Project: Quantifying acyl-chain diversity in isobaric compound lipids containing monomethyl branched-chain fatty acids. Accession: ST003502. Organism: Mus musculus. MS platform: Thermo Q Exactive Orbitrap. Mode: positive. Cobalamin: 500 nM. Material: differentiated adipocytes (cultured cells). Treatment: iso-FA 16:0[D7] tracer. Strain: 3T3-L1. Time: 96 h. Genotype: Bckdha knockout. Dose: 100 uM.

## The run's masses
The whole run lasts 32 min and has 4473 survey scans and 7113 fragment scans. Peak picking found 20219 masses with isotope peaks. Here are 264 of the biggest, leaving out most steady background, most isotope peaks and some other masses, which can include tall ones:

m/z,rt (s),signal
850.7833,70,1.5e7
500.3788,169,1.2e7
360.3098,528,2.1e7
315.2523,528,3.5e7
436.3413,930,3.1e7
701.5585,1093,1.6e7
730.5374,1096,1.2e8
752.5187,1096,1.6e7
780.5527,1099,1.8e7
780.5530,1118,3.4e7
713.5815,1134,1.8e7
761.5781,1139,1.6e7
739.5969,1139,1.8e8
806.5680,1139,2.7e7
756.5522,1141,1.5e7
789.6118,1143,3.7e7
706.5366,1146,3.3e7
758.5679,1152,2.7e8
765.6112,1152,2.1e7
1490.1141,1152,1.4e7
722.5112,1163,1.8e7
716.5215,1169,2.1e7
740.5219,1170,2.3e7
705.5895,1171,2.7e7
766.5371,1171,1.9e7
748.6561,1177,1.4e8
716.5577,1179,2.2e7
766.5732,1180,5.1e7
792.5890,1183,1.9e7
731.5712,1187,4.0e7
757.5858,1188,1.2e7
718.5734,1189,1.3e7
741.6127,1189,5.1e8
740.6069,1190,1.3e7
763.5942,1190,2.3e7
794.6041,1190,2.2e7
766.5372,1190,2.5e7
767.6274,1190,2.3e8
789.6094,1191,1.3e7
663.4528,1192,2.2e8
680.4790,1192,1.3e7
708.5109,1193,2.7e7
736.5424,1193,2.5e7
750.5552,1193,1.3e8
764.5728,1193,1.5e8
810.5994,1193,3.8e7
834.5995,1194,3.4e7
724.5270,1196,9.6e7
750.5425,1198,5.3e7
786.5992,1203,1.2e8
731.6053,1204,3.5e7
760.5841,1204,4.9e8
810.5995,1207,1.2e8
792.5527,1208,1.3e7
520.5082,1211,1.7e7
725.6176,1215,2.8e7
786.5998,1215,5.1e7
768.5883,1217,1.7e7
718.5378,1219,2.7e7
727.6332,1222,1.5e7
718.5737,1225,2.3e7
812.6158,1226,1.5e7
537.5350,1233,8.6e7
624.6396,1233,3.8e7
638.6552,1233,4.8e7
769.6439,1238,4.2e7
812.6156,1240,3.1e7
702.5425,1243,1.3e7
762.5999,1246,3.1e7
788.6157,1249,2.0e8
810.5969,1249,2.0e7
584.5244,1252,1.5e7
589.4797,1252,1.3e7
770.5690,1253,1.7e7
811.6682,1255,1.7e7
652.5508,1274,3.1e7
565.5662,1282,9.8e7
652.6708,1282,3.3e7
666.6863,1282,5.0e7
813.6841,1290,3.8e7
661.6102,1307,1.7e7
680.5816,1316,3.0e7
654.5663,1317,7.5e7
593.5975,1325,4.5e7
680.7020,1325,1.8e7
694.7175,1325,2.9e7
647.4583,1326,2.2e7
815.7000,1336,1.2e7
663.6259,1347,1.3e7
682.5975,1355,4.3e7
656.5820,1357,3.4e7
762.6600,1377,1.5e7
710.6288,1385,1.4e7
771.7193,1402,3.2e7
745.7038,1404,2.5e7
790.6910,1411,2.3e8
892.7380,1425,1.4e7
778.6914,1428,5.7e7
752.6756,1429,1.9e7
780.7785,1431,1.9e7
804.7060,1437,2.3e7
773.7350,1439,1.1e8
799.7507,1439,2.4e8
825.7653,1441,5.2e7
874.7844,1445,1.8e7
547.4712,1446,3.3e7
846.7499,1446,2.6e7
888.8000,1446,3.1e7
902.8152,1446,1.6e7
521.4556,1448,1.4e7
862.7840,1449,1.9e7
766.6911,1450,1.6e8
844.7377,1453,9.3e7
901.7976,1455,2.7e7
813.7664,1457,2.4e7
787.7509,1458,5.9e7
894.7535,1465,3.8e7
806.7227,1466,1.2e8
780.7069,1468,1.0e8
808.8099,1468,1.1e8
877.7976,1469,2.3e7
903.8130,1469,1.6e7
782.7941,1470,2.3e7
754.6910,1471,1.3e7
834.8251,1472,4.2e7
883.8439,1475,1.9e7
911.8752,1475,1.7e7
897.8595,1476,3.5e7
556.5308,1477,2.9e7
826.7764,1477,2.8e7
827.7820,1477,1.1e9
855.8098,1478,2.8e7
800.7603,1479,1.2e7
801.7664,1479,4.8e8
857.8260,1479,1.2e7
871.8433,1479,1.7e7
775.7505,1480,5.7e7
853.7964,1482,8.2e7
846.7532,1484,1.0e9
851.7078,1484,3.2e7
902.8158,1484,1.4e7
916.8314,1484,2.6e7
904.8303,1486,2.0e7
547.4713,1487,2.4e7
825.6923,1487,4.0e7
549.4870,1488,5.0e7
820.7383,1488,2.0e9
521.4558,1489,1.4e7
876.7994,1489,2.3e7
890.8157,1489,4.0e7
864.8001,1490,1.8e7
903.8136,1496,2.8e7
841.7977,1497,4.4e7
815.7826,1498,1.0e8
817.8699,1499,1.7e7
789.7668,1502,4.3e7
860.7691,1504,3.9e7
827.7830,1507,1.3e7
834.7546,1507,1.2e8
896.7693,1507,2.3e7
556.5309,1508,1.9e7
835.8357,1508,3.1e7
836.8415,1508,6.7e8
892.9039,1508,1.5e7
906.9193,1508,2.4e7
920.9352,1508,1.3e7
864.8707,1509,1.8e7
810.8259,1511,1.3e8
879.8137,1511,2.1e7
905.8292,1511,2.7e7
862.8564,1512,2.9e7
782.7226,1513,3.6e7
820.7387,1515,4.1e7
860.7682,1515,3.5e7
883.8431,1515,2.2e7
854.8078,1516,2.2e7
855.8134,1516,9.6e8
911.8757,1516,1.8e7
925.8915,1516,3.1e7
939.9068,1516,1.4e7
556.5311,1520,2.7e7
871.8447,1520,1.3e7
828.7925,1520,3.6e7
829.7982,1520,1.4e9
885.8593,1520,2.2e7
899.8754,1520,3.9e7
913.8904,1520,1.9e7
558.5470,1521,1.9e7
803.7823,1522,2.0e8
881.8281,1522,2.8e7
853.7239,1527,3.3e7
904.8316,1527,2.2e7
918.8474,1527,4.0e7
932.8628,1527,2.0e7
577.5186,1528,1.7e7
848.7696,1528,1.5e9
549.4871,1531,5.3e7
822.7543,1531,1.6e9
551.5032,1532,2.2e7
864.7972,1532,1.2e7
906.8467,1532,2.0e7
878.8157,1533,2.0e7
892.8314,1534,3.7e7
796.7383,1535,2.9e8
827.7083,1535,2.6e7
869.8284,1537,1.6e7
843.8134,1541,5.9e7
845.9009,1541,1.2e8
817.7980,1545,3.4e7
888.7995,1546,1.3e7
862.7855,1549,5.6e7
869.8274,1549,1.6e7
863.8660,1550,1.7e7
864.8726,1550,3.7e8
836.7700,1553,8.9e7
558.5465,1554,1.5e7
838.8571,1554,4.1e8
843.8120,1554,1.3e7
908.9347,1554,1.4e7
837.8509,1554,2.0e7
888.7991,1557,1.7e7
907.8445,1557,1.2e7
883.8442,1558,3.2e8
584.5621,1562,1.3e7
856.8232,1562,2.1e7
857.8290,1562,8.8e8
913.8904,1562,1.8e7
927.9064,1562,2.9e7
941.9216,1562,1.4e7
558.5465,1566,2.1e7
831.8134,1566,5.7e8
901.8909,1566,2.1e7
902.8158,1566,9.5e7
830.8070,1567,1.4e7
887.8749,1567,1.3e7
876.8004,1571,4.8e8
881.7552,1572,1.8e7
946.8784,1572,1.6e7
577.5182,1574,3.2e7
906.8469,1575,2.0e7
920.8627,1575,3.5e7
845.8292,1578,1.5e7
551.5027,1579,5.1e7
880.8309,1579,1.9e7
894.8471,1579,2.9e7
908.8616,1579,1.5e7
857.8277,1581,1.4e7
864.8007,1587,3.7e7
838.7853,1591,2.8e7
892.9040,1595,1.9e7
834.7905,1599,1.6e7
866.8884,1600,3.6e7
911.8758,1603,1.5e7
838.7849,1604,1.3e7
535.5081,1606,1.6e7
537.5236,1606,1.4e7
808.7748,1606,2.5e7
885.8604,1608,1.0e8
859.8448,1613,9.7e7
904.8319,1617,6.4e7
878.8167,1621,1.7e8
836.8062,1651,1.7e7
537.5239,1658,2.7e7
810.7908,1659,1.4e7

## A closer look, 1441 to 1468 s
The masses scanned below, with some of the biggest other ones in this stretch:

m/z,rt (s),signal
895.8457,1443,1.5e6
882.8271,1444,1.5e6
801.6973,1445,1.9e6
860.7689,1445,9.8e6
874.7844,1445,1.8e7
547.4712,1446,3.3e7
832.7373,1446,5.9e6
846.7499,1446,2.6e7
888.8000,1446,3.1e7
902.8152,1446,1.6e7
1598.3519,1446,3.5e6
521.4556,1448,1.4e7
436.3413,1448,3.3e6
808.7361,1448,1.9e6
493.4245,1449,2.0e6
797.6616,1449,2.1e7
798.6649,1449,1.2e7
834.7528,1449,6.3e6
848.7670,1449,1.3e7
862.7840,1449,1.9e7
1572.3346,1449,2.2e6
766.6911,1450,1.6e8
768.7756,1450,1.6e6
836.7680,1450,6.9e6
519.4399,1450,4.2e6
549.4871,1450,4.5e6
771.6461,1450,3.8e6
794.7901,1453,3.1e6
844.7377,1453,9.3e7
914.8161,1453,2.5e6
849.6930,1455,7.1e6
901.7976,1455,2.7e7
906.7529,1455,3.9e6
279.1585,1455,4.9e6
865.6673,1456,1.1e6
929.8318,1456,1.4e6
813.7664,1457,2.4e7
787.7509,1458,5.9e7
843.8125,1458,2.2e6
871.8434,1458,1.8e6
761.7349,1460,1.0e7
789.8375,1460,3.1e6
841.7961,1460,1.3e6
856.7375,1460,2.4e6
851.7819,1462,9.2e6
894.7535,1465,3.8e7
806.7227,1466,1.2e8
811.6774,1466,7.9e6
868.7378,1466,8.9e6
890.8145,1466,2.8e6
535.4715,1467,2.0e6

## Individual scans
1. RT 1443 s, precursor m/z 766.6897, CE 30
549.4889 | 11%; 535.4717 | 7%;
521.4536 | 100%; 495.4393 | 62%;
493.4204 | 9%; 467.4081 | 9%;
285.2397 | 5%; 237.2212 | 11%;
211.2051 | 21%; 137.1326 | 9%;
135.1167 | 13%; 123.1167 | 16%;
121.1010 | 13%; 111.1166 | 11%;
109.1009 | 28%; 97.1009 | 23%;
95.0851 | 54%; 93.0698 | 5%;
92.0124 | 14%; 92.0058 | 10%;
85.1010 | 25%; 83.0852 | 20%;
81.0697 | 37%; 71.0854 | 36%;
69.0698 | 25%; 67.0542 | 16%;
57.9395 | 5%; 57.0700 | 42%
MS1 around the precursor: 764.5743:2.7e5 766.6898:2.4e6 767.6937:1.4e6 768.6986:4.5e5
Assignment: Level 3: TG 44:1 | C47H88O6 | [M+NH4]+. Sum composition; the individual chains are not resolved.
Peak formulas, by exact mass: 57.0700 C4H9+ | 67.0542 C5H7+ | 69.0698 C5H9+ | 71.0854 C5H11+ | 81.0697 C6H9+ | 83.0852 C6H11+ | 85.1010 C6H13+ | 93.0698 C7H9+ | 95.0851 C7H11+ | 97.1009 C7H13+ | 109.1009 C8H13+ | 111.1166 C8H15+ | 121.1010 C9H13+ | 123.1167 C9H15+ | 135.1167 C10H15+ | 137.1326 C10H17+ | 211.2051 C14H27O+ | 237.2212 C16H29O+ | 467.4081 C29H55O4+ | 495.4393 C31H59O4+ | 521.4536 C33H61O4+ | 535.4717 C34H63O4+

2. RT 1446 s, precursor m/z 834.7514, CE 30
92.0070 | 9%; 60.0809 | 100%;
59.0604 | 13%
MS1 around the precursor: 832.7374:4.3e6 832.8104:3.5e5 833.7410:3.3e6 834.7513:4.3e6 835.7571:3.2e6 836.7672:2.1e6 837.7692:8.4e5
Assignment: Tentative composition C52H100NO6+. A better scan would help confirm this.

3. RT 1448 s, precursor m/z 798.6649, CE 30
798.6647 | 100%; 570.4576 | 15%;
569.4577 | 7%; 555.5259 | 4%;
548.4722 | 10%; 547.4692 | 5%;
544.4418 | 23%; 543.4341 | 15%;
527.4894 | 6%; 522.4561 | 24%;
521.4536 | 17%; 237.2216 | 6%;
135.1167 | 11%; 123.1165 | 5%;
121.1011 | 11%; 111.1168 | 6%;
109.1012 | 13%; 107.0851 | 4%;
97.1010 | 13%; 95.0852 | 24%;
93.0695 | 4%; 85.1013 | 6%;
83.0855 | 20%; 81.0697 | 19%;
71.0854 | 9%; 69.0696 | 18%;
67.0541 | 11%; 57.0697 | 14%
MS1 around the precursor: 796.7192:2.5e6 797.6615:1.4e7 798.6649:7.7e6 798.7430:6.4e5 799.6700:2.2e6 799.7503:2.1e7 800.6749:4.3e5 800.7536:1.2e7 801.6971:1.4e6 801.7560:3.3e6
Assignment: Tentative composition C49H90NaO6+.

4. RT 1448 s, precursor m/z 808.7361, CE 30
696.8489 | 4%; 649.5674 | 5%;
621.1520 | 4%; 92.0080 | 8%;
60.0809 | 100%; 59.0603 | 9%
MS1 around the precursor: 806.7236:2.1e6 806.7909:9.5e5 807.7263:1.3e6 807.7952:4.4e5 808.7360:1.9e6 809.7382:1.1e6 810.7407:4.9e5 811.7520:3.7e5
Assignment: Tentative composition C50H98NO6+. A better scan would help confirm this.
Peak formulas, by exact mass: 60.0809 C3H10N+

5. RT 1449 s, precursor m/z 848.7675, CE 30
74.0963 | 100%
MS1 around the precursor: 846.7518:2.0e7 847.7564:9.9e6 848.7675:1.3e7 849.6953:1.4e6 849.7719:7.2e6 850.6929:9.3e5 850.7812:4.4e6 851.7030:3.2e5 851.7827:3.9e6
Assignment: The ion is C53H102NO6+. Likely class: Glycerolipids. A better scan would help confirm this.

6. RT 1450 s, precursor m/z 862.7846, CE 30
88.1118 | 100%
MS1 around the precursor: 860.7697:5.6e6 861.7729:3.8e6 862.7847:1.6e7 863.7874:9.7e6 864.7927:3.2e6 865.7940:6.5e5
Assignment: Tentative composition C54H104NO6+.

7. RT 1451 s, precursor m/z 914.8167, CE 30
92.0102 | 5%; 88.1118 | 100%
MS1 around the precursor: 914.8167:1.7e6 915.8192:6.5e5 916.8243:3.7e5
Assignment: Tentative composition C58H108NO6+.

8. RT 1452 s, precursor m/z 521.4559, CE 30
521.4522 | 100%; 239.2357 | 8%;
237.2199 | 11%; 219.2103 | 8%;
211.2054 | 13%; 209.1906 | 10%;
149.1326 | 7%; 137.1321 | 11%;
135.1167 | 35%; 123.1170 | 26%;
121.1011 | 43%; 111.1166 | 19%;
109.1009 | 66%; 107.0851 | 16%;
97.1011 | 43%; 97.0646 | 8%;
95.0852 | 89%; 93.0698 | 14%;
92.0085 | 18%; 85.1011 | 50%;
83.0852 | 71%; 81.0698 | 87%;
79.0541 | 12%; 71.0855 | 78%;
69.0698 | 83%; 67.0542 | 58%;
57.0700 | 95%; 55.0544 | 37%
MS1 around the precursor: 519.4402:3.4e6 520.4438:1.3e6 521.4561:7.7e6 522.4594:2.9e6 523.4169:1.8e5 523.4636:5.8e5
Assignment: Elutes with scan 1, whose fragments include this mass, so it may be a piece broken off in the ion source. From this scan alone: The ion is C33H61O4+. Likely class: Glycerolipids.
Peak formulas, by exact mass: 55.0544 C4H7+ | 57.0700 C4H9+ | 67.0542 C5H7+ | 69.0698 C5H9+ | 71.0855 C5H11+ | 79.0541 C6H7+ | 81.0698 C6H9+ | 83.0852 C6H11+ | 85.1011 C6H13+ | 93.0698 C7H9+ | 95.0852 C7H11+ | 97.0646 C6H9O+ | 97.1011 C7H13+ | 107.0851 C8H11+ | 109.1009 C8H13+ | 111.1166 C8H15+ | 121.1011 C9H13+ | 123.1170 C9H15+ | 135.1167 C10H15+ | 137.1321 C10H17+ | 149.1326 C11H17+ | 211.2054 C14H27O+ | 219.2103 C16H27+ | 237.2199 C16H29O+ | 239.2357 C16H31O+ | 521.4522 precursor

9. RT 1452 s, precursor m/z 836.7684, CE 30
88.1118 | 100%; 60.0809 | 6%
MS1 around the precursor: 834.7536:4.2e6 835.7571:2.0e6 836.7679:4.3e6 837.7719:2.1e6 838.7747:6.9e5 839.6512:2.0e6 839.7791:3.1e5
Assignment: Tentative composition C52H102NO6+. Likely class: Glycerolipids.

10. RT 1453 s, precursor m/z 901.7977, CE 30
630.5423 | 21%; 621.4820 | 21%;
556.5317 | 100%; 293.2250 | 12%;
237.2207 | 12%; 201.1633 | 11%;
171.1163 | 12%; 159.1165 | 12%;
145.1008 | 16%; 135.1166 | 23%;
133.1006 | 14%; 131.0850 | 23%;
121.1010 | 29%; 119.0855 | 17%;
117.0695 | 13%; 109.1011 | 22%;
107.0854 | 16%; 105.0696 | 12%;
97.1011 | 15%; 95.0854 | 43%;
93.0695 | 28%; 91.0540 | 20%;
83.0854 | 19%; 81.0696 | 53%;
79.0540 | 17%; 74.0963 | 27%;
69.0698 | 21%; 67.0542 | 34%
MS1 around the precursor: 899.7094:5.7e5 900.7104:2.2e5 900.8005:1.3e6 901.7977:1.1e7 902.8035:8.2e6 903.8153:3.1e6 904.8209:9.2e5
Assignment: By mass alone: 171.1163 C13H15+, 159.1165 C12H15+, 145.1008 C11H13+, 135.1166 C10H15+, 133.1006 C10H13+, 131.0850 C10H11+, 121.1010 C9H13+, 119.0855 C9H11+, 117.0695 C9H9+, 109.1011 C8H13+, 107.0854 C8H11+, 105.0696 C8H9+, 97.1011 C7H13+, 95.0854 C7H11+, 93.0695 C7H9+, 91.0540 C7H7+, 83.0854 C6H11+, 81.0696 C6H9+, 79.0540 C6H7+, 74.0963 C4H12N+, 69.0698 C5H9+, 67.0542 C5H7+.

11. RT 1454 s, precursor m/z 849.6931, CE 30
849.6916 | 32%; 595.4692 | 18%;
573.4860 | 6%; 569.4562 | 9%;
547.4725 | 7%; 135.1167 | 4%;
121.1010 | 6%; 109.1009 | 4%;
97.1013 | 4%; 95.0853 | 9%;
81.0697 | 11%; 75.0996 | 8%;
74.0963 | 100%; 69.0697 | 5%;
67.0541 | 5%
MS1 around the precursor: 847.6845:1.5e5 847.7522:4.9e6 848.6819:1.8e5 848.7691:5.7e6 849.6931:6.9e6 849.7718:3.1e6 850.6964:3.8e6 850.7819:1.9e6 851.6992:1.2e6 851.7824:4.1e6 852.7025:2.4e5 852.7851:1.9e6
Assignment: The ion is C53H94NaO6+. Much of the strong signal is not assigned to this ion.

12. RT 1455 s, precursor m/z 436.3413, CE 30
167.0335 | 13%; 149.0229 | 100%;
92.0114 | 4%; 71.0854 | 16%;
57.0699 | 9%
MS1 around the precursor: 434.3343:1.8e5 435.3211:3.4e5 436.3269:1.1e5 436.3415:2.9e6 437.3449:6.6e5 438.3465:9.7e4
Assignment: C26H46NO4+; most likely C26H42O4 as [M+NH4]+. No structure assigned. Likely class: Benzene and substituted derivatives.
Chance of each structure for C26H42O4 [M+NH4]+: Dinonyl phthalate, CCCCCCCCCOC(=O)c1ccccc1C(=O)OCCCCCCCCC (11%) | Octyl decyl phthalate, CCCCCCCCCCOC(=O)c1ccccc1C(=O)OCCCCCCCC (5%) | 1-O-heptyl 2-O-undecyl benzene-1,2-dicarboxylate, CCCCCCCCCCCOC(=O)c1ccccc1C(=O)OCCCCCCC (4%) | bis(2-ethylheptyl) benzene-1,2-dicarboxylate, CCCCCC(CC)COC(=O)c1ccccc1C(=O)OCC(CC)CCCCC (3%) | something else (77%)
Peak formulas, by exact mass: 57.0699 C4H9+ | 71.0854 C5H11+ | 149.0229 C8H5O3+ | 167.0335 C8H7O4+

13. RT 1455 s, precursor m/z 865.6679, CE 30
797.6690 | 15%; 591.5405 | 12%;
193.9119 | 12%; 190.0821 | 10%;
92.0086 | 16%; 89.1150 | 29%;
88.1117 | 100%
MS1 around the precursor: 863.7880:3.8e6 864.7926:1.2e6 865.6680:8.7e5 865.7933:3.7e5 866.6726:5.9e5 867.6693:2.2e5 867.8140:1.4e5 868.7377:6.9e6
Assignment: Comes out with scan 11, and together they fit one molecule, C53H94O6, as [M+Na]+ there and [M+K]+ here. So this ion is probably C53H94KO6+.

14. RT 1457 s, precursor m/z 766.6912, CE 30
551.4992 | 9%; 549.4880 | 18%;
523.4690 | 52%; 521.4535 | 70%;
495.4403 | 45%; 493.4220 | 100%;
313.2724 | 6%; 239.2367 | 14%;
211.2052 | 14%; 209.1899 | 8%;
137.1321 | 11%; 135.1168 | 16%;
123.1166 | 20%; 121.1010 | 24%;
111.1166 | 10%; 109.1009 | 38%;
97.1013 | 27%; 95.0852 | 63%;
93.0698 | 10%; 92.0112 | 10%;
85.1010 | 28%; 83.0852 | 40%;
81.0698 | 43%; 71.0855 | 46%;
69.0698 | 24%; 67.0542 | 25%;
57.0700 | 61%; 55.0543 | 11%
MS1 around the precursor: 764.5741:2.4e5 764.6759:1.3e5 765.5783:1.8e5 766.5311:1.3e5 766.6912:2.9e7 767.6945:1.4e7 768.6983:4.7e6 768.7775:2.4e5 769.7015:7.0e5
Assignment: Level 3: TG 44:1 | C47H88O6 | [M+NH4]+. Only the total of carbons and double bonds is known.
Peak formulas, by exact mass: 55.0543 C4H7+ | 57.0700 C4H9+ | 67.0542 C5H7+ | 69.0698 C5H9+ | 71.0855 C5H11+ | 81.0698 C6H9+ | 83.0852 C6H11+ | 85.1010 C6H13+ | 93.0698 C7H9+ | 95.0852 C7H11+ | 97.1013 C7H13+ | 109.1009 C8H13+ | 111.1166 C8H15+ | 121.1010 C9H13+ | 123.1166 C9H15+ | 135.1168 C10H15+ | 137.1321 C10H17+ | 209.1899 C14H25O+ | 211.2052 C14H27O+ | 239.2367 C16H31O+ | 313.2724 C19H37O3+ | 493.4220 C31H57O4+ | 495.4403 C31H59O4+ | 521.4535 C33H61O4+ | 523.4690 C33H63O4+ | 549.4880 C35H65O4+

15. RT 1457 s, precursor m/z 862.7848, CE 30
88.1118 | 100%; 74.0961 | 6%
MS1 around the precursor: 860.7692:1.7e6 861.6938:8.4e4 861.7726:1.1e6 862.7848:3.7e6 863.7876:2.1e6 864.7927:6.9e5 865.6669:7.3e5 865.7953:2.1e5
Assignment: Tentative composition C54H104NO6+.

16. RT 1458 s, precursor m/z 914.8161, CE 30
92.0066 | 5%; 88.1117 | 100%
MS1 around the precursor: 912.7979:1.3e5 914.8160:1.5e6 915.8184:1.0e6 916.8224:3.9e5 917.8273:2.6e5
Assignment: Tentative composition C58H108NO6+. Likely class: Glycerolipids.

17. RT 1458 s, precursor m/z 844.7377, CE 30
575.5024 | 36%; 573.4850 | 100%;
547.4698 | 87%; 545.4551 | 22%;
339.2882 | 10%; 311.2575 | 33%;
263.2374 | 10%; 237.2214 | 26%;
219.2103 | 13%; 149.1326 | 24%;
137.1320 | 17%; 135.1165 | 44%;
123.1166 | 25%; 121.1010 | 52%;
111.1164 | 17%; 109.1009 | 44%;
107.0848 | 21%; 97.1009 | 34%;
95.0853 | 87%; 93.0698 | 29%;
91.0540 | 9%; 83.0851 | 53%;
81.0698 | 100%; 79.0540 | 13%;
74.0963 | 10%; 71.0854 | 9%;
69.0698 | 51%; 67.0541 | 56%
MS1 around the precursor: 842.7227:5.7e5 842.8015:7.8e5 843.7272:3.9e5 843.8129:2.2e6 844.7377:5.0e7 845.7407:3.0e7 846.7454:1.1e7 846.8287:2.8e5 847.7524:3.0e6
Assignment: Appears at about the same time as scan 11, and together they fit one molecule, C53H94O6, as [M+Na]+ there and [M+NH4]+ here. So this ion is probably C53H98NO6+.
Peak formulas, by exact mass: 67.0541 C5H7+ | 69.0698 C5H9+ | 71.0854 C5H11+ | 79.0540 C6H7+ | 81.0698 C6H9+ | 83.0851 C6H11+ | 91.0540 C7H7+ | 93.0698 C7H9+ | 95.0853 C7H11+ | 97.1009 C7H13+ | 107.0848 C8H11+ | 109.1009 C8H13+ | 111.1164 C8H15+ | 121.1010 C9H13+ | 123.1166 C9H15+ | 135.1165 C10H15+ | 137.1320 C10H17+ | 149.1326 C11H17+ | 219.2103 C16H27+ | 237.2214 C16H29O+ | 311.2575 C19H35O3+ | 339.2882 C21H39O3+ | 545.4551 C35H61O4+ | 547.4698 C35H63O4+ | 573.4850 C37H65O4+ | 575.5024 C37H67O4+

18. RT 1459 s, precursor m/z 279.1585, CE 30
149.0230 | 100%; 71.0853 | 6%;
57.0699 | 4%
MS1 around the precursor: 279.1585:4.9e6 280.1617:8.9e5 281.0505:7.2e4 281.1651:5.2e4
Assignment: Tentatively MEHP, CCCCC(CC)COC(=O)c1ccccc1C(=O)O (C16H22O4, [M+H]+).
Chance of each structure for C16H22O4 [M+H]+: MEHP, CCCCC(CC)COC(=O)c1ccccc1C(=O)O (66%) | Octyl hydrogen phthalate, CCCCCCCCOC(=O)c1ccccc1C(=O)O (4%) | something else (30%)
Peak formulas, by exact mass: 57.0699 C4H9+ | 71.0853 C5H11+ | 149.0230 C8H5O3+

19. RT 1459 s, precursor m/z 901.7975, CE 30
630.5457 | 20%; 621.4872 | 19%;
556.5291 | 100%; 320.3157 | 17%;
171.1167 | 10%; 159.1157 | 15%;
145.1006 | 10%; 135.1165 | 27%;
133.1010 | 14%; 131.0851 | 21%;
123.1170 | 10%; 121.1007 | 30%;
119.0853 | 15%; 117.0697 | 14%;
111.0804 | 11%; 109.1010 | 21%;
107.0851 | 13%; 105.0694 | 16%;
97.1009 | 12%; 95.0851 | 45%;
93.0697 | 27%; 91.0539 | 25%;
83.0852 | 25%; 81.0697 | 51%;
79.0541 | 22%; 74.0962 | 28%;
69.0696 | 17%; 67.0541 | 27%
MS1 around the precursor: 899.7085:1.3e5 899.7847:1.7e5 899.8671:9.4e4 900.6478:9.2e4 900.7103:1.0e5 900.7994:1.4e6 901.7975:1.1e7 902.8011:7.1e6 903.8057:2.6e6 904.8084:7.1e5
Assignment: By mass alone: 171.1167 C13H15+, 145.1006 C11H13+, 135.1165 C10H15+, 133.1010 C10H13+, 131.0851 C10H11+, 123.1170 C9H15+, 121.1007 C9H13+, 119.0853 C9H11+, 117.0697 C9H9+, 111.0804 C7H11O+, 109.1010 C8H13+, 107.0851 C8H11+, 105.0694 C8H9+, 97.1009 C7H13+, 95.0851 C7H11+, 93.0697 C7H9+, 91.0539 C7H7+, 83.0852 C6H11+, 81.0697 C6H9+, 79.0541 C6H7+, 74.0962 C4H12N+, 69.0696 C5H9+, 67.0541 C5H7+.

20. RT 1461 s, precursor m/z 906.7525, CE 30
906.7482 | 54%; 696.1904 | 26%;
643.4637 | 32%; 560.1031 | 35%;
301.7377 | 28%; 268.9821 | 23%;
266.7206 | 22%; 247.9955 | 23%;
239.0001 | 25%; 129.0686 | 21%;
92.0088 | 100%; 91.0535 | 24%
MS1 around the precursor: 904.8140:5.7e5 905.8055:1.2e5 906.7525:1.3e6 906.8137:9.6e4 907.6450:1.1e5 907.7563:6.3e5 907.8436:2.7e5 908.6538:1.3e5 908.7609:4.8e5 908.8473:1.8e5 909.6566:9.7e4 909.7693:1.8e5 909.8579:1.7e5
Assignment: Tentative composition C58H100NO6+. A better scan would help confirm this. Much of the strong signal is not assigned to this ion.

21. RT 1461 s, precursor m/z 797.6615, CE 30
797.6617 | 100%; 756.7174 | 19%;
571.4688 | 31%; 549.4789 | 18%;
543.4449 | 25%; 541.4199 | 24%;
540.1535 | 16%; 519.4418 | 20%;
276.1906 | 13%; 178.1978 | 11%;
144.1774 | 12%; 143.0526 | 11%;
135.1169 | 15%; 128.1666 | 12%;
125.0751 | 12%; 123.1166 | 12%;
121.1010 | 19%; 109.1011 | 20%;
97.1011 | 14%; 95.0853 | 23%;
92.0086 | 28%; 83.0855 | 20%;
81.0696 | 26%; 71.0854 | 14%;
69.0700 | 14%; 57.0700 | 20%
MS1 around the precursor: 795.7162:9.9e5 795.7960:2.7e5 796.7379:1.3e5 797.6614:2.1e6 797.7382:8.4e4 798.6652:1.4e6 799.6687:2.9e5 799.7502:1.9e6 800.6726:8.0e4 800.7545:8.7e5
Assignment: C49H90NaO6+; most likely C49H90O6 as [M+Na]+. No structure assigned. Likely class: Glycerolipids. A better scan would help confirm this.
Peak formulas, by exact mass: 57.0700 C4H9+ | 69.0700 C5H9+ | 71.0854 C5H11+ | 81.0696 C6H9+ | 83.0855 C6H11+ | 95.0853 C7H11+ | 97.1011 C7H13+ | 109.1011 C8H13+ | 121.1010 C9H13+ | 123.1166 C9H15+ | 135.1169 C10H15+ | 541.4199 C33H58NaO4+ | 797.6617 precursor

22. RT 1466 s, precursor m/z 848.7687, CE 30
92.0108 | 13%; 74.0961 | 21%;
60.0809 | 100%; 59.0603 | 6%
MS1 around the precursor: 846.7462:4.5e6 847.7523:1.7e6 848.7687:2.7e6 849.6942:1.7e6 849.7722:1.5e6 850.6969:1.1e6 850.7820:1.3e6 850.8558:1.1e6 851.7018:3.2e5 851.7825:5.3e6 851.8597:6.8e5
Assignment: Tentative composition C53H102NO6+.

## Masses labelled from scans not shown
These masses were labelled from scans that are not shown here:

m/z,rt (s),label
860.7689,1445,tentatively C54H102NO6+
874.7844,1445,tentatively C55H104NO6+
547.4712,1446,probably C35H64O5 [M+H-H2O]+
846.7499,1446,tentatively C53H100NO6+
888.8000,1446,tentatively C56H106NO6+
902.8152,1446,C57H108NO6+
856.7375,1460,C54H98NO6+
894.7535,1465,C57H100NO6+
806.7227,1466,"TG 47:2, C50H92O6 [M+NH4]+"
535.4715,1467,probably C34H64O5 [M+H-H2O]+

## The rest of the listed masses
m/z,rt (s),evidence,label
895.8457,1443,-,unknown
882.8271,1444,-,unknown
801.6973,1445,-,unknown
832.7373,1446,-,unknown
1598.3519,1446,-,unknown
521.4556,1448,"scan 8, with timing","C33H61O4+, probably an in-source fragment of the molecule that gives 766.6911 (TG 44:1)"
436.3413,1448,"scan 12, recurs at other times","probably C26H42O4 [M+NH4]+ (perhaps background, or a peak's tail)"
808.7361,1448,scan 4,tentatively C50H98NO6+
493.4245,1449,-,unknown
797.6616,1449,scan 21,probably C49H90O6 [M+Na]+
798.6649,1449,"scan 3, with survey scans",probably an isotope peak of 797.6616
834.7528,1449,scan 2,tentatively C52H100NO6+
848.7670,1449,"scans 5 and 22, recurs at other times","probably C53H102NO6+ (perhaps background, or a peak's tail)"
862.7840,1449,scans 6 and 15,tentatively C54H104NO6+
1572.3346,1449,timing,probably [2M+Na]+ of the molecule that gives 797.6616 (C49H90O6)
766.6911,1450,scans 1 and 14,"TG 44:1, C47H88O6 [M+NH4]+"
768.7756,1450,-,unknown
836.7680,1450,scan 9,tentatively C52H102NO6+
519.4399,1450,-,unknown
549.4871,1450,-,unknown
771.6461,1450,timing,probably [M+Na]+ of the molecule that gives 766.6911 (TG 44:1)
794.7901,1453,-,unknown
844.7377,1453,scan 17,"C53H98NO6+, which with 849.6930 and 865.6673 fits [M+NH4]+ of C53H94O6"
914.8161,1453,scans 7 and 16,tentatively C58H108NO6+
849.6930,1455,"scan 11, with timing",probably [M+Na]+ of the molecule that gives 844.7377 (C53H94O6)
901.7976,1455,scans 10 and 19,unknown
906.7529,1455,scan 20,tentatively C58H100NO6+ (the spectrum may be mixed)
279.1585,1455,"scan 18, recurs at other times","tentatively MEHP, C16H22O4 [M+H]+, usually a lab contaminant (perhaps background, or a peak's tail)"
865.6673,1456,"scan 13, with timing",probably [M+K]+ of the molecule that gives 844.7377 (C53H94O6)
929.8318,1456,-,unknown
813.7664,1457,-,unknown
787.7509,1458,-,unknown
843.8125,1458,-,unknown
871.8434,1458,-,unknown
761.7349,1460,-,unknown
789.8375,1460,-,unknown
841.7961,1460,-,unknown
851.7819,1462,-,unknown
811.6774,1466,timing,probably [M+Na]+ of the molecule that gives 806.7227 (TG 47:2)
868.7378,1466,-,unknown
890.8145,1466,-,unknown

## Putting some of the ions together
- At 1449 s, 2 masses probably come from one molecule, C49H90O6: 797.6616 [M+Na]+ and 1572.3346 [2M+Na]+.
- At 1450 s, 3 masses probably come from one molecule, TG 44:1 (C47H88O6): 766.6911 [M+NH4]+, 771.6461 [M+Na]+ and 521.4556 fragment.
- At 1453 s, 3 masses probably come from one molecule, C53H94O6: 844.7377 [M+NH4]+, 849.6930 [M+Na]+ and 865.6673 [M+K]+.
- At 1466 s, 2 masses probably come from one molecule, TG 47:2 (C50H92O6): 806.7227 [M+NH4]+ and 811.6774 [M+Na]+.